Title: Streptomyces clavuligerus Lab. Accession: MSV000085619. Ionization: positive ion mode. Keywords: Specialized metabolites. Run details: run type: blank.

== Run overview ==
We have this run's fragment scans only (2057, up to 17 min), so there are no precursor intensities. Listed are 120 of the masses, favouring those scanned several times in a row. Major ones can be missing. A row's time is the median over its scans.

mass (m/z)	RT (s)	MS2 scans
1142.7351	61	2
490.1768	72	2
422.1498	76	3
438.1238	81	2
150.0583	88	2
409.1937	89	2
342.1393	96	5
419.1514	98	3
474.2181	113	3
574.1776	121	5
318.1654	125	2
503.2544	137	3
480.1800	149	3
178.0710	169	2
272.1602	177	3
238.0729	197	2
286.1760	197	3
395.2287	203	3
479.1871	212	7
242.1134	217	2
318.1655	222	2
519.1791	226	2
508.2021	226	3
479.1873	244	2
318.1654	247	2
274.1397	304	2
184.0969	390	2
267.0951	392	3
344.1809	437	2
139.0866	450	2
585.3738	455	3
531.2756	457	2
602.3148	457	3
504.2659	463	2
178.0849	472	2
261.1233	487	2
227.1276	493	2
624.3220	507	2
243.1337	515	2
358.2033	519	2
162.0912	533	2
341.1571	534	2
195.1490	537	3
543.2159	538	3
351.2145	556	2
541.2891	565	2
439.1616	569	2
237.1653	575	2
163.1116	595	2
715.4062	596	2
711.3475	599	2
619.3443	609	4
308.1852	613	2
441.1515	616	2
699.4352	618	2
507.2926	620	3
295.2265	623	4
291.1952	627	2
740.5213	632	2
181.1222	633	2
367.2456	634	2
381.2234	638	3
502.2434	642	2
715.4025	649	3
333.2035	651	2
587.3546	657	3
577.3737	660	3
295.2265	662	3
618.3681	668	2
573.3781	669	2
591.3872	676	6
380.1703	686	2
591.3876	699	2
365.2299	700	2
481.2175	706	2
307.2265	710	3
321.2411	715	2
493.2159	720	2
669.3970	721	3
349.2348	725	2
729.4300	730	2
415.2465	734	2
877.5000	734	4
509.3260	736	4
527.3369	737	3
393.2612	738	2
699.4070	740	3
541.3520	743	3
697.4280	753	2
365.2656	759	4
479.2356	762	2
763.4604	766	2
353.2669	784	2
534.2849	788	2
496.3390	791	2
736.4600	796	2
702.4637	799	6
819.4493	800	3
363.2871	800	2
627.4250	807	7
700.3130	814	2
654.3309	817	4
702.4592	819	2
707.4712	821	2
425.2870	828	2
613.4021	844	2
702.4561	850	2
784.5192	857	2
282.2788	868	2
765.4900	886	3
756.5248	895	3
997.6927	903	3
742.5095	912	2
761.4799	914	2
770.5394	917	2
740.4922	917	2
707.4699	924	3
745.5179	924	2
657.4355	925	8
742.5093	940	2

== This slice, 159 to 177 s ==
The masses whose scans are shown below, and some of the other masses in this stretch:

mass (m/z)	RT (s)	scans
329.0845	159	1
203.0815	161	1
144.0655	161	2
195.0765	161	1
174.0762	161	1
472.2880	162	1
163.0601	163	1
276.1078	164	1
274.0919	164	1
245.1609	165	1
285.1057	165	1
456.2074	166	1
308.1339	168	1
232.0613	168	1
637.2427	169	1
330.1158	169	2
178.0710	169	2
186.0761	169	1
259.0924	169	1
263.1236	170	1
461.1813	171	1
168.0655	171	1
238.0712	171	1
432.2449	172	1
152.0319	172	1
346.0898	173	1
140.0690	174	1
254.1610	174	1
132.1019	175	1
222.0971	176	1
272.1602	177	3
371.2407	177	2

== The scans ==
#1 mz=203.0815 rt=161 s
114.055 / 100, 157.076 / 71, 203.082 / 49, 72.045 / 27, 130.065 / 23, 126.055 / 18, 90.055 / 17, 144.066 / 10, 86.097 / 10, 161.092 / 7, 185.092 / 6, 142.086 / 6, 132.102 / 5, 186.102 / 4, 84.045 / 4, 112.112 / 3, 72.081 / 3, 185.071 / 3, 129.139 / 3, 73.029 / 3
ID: The ion is C11H11N2O2+.
Assigned peaks: 72.045: C3H6NO+; 114.055: C5H8NO2+; 126.055: C6H8NO2+; 130.065: C9H8N+; 157.076: C10H9N2+; 203.082: C11H11N2O2+ (precursor)

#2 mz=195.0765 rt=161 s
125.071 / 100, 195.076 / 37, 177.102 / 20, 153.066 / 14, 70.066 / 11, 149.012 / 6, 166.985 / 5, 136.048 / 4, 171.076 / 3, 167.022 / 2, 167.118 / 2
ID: The ion is C9H11N2O3+.
Structure candidates for C9H12N2O4 [M+H-H2O]+, most likely first: O=C(O)CC1NC(=O)C2CCCN2C1=O (40%); other (60%)
Assigned peaks: 70.066: C4H8N+; 125.071: C6H9N2O+; 153.066: C7H9N2O2+; 195.076: C9H11N2O3+ (precursor)

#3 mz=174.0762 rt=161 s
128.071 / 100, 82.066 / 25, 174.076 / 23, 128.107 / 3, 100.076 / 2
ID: Ion C7H12NO4+, likely [M+H]+ of C7H11NO4; structure open. Class: Carboxylic acids and derivatives.
Assigned peaks: 82.066: C5H8N+; 128.071: C6H10NO2+; 174.076: C7H12NO4+ (precursor)

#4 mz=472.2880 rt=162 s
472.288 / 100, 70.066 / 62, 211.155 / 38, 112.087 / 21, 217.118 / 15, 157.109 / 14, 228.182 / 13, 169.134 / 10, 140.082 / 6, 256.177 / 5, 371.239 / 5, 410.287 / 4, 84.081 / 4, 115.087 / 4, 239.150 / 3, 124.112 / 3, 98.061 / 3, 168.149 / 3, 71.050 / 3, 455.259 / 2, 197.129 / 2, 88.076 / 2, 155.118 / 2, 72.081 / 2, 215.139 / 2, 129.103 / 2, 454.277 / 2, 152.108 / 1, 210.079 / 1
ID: Ion C20H38N7O6+, likely [M+H]+ of C20H37N7O6; structure open. Class: Carboxylic acids and derivatives.
Structure candidates for C20H37N7O6 [M+H]+, most likely first: CC(C)C(NC(=O)C(N)CCCNC(=N)N)C(=O)N1CCCC1C(=O)NC(C(=O)O)C(C)O (in silico) (15%); other (85%)
Assigned peaks: 70.066: C4H8N+; 71.050: C4H7O+; 84.081: C5H10N+; 98.061: C5H8NO+; 112.087: C5H10N3+; 115.087: C5H11N2O+; 124.112: C8H14N+; 140.082: C6H10N3O+; 157.109: C6H13N4O+; 168.149: C9H18N3+; 169.134: C9H17N2O+; 211.155: C10H19N4O+; 217.118: C9H17N2O4+; 228.182: C10H22N5O+; 256.177: C11H22N5O2+; 410.287: C19H36N7O3+; 472.288: C20H38N7O6+ (precursor)

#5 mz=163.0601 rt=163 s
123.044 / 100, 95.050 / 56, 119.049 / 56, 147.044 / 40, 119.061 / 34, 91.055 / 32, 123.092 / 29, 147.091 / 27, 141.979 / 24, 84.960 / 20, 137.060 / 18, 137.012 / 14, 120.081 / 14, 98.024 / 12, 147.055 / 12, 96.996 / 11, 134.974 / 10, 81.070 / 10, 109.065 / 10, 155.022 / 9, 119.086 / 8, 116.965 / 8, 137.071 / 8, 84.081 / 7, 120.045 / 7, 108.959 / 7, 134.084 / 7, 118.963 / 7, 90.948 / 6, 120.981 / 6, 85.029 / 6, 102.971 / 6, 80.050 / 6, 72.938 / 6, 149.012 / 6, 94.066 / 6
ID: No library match. Formula: undetermined. Fragments with one fitting formula: 119.061 C7H7N2+, 109.065 C7H9O+, 98.024 C4H4NO2+, 95.050 C6H7O+, 94.066 C6H8N+, 91.055 C7H7+, 85.029 C4H5O2+, 84.081 C5H10N+. Possible markers: 91.055 (benzyl or tropylium).

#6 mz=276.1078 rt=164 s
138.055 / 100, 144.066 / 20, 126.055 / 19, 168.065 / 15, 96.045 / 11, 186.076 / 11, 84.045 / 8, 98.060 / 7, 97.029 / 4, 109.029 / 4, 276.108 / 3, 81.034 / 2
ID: The ion is C11H18NO7+.
Assigned peaks: 84.045: C4H6NO+; 96.045: C5H6NO+; 98.060: C5H8NO+; 126.055: C6H8NO2+; 138.055: C7H8NO2+; 144.066: C6H10NO3+; 168.065: C8H10NO3+; 186.076: C8H12NO4+; 276.108: C11H18NO7+ (precursor)

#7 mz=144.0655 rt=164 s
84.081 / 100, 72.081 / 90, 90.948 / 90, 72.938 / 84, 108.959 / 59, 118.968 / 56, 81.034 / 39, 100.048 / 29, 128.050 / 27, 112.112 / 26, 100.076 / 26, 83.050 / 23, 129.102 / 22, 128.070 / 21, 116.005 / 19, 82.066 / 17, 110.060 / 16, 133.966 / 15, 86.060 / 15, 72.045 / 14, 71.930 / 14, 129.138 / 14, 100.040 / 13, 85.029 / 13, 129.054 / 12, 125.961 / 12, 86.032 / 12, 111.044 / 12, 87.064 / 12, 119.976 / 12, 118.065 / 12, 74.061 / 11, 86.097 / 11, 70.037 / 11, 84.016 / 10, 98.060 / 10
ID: The ion is C6H10NO3+. Some main peaks are unassigned, so the spectrum may be mixed.

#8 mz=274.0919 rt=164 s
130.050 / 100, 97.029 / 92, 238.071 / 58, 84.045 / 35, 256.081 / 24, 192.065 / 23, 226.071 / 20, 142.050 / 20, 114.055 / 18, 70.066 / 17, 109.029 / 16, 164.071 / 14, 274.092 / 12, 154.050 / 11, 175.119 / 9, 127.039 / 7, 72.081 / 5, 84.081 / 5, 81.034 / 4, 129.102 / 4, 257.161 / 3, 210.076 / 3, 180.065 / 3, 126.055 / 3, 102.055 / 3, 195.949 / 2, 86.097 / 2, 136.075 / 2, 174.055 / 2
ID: The ion is C11H16NO7+.
Structure candidates for C11H17NO8 [M+H-H2O]+, most likely first: N-Fructosyl pyroglutamate, O=C(O)C1CCC(=O)N1CC1(O)OC(CO)C(O)C1O (12%); O=C(O)C1CCC(=O)N1CC1(O)OCC(O)C(O)C1O (7%); O=C(CN1C(=O)CCC1C(=O)O)C(O)C(O)C(O)CO (4%); other (77%)
Assigned peaks: 70.066: C4H8N+; 72.081: C4H10N+; 81.034: C5H5O+; 84.045: C4H6NO+; 84.081: C5H10N+; 97.029: C5H5O2+; 109.029: C6H5O2+; 114.055: C5H8NO2+; 127.039: C6H7O3+; 130.050: C5H8NO3+; 142.050: C6H8NO3+; 154.050: C7H8NO3+; 164.071: C9H10NO2+; 192.065: C10H10NO3+; 226.071: C10H12NO5+; 238.071: C11H12NO5+; 256.081: C11H14NO6+; 274.092: C11H16NO7+ (precursor)

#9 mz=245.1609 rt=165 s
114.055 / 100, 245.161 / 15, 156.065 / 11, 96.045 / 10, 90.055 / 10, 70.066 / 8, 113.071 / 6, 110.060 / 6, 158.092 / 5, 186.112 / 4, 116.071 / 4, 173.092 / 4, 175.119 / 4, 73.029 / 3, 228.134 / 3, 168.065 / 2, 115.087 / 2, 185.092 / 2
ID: Tentative composition C10H21N4O3+. This spectrum alone may not be enough to confirm it.
Structure candidates for C10H20N4O3 [M+H]+, most likely first: C4:0 N-Acyl Arginine, CCCC(=O)NC(CCCNC(=N)N)C(=O)O (in silico) (10%); other (90%)
Assigned peaks: 70.066: C4H8N+; 90.055: C3H8NO2+; 96.045: C5H6NO+; 110.060: C6H8NO+; 113.071: C5H9N2O+; 114.055: C5H8NO2+; 116.071: C5H10NO2+; 156.065: C7H10NO3+; 158.092: C6H12N3O2+; 173.092: C7H13N2O3+; 186.112: C9H16NO3+; 245.161: C10H21N4O3+ (precursor)

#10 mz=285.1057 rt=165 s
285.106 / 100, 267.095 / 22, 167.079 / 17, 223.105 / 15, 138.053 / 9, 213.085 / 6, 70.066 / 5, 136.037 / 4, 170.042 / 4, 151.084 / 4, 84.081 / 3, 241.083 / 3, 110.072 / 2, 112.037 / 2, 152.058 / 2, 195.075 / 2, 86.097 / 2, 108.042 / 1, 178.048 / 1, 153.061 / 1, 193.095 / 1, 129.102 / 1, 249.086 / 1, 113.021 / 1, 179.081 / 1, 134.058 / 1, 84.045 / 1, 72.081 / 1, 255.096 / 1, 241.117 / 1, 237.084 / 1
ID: Ion C10H18N2NaO6+, likely [M+Na]+ of C10H18N2O6; structure open.
Assigned peaks: 70.066: C4H8N+; 84.045: C4H6NO+; 84.081: C5H10N+; 86.097: C5H12N+; 108.042: C4H7NNaO+; 112.037: C3H7NNaO2+; 113.021: C3H6NaO3+; 129.102: C6H13N2O+; 134.058: C6H9NNaO+; 136.037: C5H7NNaO2+; 138.053: C5H9NNaO2+; 151.084: C6H12N2NaO+; 167.079: C6H12N2NaO2+; 170.042: C5H9NNaO4+; 178.048: C7H9NNaO3+; 179.081: C9H11N2O2+; 193.095: C8H14N2NaO2+; 195.075: C7H12N2NaO3+; 213.085: C7H14N2NaO4+; 223.105: C9H16N2NaO3+; 267.095: C10H16N2NaO5+; 285.106: C10H18N2NaO6+ (precursor)

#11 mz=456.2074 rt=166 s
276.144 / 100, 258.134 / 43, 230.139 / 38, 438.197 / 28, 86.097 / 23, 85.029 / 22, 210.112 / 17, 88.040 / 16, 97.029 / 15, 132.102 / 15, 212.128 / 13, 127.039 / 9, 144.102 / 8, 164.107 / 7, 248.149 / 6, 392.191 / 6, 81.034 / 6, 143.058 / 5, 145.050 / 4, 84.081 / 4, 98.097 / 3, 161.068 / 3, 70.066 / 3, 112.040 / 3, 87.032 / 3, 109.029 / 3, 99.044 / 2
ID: The ion is C18H34NO12+.
Assigned peaks: 81.034: C5H5O+; 85.029: C4H5O2+; 86.097: C5H12N+; 88.040: C3H6NO2+; 97.029: C5H5O2+; 127.039: C6H7O3+; 132.102: C6H14NO2+; 144.102: C7H14NO2+; 164.107: C10H14NO+; 210.112: C11H16NO3+; 212.128: C11H18NO3+; 230.139: C11H20NO4+; 248.149: C11H22NO5+; 258.134: C12H20NO5+; 276.144: C12H22NO6+; 392.191: C17H30NO9+; 438.197: C18H32NO11+

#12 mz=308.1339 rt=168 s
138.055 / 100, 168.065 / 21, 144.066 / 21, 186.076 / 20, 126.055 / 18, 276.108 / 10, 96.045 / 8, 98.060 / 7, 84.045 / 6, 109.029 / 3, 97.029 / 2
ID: [M+H]+ of C12H21NO8; a weak lead is COC1OC(CO)C(O)C(OC(C)C(=O)O)C1NC(C)=O or something close to it.
Structure candidates for C12H21NO8 [M+H]+, most likely first: COC1OC(CO)C(O)C(OC(C)C(=O)O)C1NC(C)=O (37%); other (63%)
Assigned peaks: 84.045: C4H6NO+; 96.045: C5H6NO+; 98.060: C5H8NO+; 126.055: C6H8NO2+; 138.055: C7H8NO2+; 144.066: C6H10NO3+; 168.065: C8H10NO3+; 186.076: C8H12NO4+; 276.108: C11H18NO7+

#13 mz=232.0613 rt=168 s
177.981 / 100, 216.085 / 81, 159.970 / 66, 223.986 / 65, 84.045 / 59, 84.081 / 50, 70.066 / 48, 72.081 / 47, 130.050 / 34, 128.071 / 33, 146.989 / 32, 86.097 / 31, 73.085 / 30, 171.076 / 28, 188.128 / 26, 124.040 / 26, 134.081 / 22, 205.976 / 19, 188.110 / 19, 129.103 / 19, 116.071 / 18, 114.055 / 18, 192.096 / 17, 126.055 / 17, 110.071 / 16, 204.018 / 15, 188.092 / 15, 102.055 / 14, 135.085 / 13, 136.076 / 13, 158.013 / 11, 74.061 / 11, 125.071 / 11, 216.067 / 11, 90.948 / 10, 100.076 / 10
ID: Tentative composition C7H15NNaO4S+. Some main peaks are unassigned, so the spectrum may be mixed.

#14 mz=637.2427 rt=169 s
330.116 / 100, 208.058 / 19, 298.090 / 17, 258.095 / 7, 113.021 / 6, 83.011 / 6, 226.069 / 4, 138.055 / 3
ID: Elutes with scan 12, and together they fit one molecule, C12H21NO8, as [M+H]+ there and [2M+Na]+ here. The ion is then C24H42N2NaO16+.
Assigned peaks: 83.011: C2H4NaO2+; 113.021: C3H6NaO3+; 208.058: C8H11NNaO4+; 258.095: C9H17NNaO6+; 298.090: C11H17NNaO7+; 330.116: C12H21NNaO8+

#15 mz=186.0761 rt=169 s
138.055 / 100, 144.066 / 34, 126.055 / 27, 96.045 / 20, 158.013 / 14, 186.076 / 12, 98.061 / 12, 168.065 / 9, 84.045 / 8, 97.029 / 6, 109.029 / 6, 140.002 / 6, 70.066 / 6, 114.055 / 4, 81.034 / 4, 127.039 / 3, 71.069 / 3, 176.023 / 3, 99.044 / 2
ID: The ion is C8H12NO4+. Class: Organooxygen compounds.
Assigned peaks: 70.066: C4H8N+; 81.034: C5H5O+; 84.045: C4H6NO+; 96.045: C5H6NO+; 97.029: C5H5O2+; 98.061: C5H8NO+; 109.029: C6H5O2+; 114.055: C5H8NO2+; 126.055: C6H8NO2+; 138.055: C7H8NO2+; 144.066: C6H10NO3+; 168.065: C8H10NO3+; 186.076: C8H12NO4+ (precursor)

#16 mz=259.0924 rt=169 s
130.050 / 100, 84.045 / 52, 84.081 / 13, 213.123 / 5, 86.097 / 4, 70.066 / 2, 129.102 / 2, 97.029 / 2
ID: The ion is C10H15N2O6+.
Assigned peaks: 84.045: C4H6NO+; 84.081: C5H10N+; 86.097: C5H12N+; 130.050: C5H8NO3+

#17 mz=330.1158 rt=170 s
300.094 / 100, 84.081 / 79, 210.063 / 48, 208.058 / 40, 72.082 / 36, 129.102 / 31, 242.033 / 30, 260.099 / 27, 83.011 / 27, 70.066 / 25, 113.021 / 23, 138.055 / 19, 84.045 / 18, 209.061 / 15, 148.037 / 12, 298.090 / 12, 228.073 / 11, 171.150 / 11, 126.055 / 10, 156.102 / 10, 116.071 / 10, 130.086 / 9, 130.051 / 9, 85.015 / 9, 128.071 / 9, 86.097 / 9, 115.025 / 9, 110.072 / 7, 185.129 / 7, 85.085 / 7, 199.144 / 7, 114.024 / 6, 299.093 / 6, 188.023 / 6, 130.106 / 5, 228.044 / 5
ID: Elutes with scan 12, and the two masses fit one molecule, C12H21NO8, as [M+H]+ there and [M+Na]+ here. That would make the ion C12H21NNaO8+.
Structure candidates for C12H21NO8 [M+Na]+, most likely first: COC1OC(CO)C(O)C(OC(C)C(=O)O)C1NC(C)=O (44%); other (56%)
Assigned peaks: 70.066: C4H8N+; 72.082: C4H10N+; 83.011: C2H4NaO2+; 84.045: C4H6NO+; 84.081: C5H10N+; 86.097: C5H12N+; 113.021: C3H6NaO3+; 116.071: C5H10NO2+; 126.055: C6H8NO2+; 128.071: C6H10NO2+; 130.051: C5H8NO3+; 130.086: C6H12NO2+; 138.055: C7H8NO2+; 148.037: C6H7NNaO2+; 156.102: C8H14NO2+; 208.058: C8H11NNaO4+; 298.090: C11H17NNaO7+

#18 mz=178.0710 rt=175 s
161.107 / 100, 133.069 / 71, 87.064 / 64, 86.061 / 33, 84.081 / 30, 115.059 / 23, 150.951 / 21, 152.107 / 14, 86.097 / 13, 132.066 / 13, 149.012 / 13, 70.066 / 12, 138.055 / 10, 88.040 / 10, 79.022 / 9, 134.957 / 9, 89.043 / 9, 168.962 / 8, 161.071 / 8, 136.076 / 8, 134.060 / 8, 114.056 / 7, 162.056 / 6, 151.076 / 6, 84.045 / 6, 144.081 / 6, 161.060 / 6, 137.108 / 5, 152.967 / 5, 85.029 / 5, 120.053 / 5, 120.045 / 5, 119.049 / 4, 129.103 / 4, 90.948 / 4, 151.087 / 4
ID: Ion C6H12NO5+, likely [M+H]+ of C6H11NO5; structure open. Some main peaks are unassigned, so the spectrum may be mixed.

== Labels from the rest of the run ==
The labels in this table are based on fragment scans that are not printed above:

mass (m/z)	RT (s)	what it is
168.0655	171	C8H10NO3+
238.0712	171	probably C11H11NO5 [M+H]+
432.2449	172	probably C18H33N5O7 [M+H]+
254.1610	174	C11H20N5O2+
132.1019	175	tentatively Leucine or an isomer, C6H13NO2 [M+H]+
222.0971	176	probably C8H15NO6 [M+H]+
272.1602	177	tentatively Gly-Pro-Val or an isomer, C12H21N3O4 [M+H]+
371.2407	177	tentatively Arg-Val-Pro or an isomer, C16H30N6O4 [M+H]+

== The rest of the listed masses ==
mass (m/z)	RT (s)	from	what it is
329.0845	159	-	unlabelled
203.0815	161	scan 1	C11H11N2O2+
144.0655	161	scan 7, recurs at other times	probably C6H10NO3+ (the spectrum may be mixed) (perhaps background, or a peak's tail)
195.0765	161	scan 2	C9H11N2O3+
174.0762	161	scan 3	probably C7H11NO4 [M+H]+
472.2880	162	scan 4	probably C20H37N7O6 [M+H]+
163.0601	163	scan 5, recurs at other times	unlabelled (perhaps background, or a peak's tail)
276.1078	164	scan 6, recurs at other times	C11H18NO7+ (perhaps background, or a peak's tail)
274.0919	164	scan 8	C11H16NO7+
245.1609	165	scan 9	tentatively C10H21N4O3+
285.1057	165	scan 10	probably C10H18N2O6 [M+Na]+
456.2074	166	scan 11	C18H34NO12+
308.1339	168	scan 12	tentatively COC1OC(CO)C(O)C(OC(C)C(=O)O)C1NC(C)=O or an isomer, C12H21NO8 [M+H]+
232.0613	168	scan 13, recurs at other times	tentatively C7H15NNaO4S+ (the spectrum may be mixed) (perhaps background, or a peak's tail)
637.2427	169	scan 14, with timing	probably [2M+Na]+ of the molecule that gives 308.1339 (tentatively COC1OC(CO)C(O)C(OC(C)C(=O)O)C1NC(C)=O or an isomer)
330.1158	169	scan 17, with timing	probably [M+Na]+ of the molecule that gives 308.1339 (tentatively COC1OC(CO)C(O)C(OC(C)C(=O)O)C1NC(C)=O or an isomer)
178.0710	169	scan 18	probably C6H11NO5 [M+H]+ (the spectrum may be mixed)
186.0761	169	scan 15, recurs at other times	C8H12NO4+ (perhaps background, or a peak's tail)
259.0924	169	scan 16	C10H15N2O6+
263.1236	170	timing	probably [M+H]+ of the molecule that gives 285.1057 (C10H18N2O6)
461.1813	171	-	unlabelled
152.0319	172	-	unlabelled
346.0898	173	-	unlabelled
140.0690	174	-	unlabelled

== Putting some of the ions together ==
- At 165 s, 2 masses probably come from one molecule, C10H18N2O6: 285.1057 [M+Na]+ and 263.1236 [M+H]+.
- At 168 s, 3 masses probably come from one molecule, tentatively COC1OC(CO)C(O)C(OC(C)C(=O)O)C1NC(C)=O or an isomer (C12H21NO8): 308.1339 [M+H]+, 330.1158 [M+Na]+ and 637.2427 [2M+Na]+.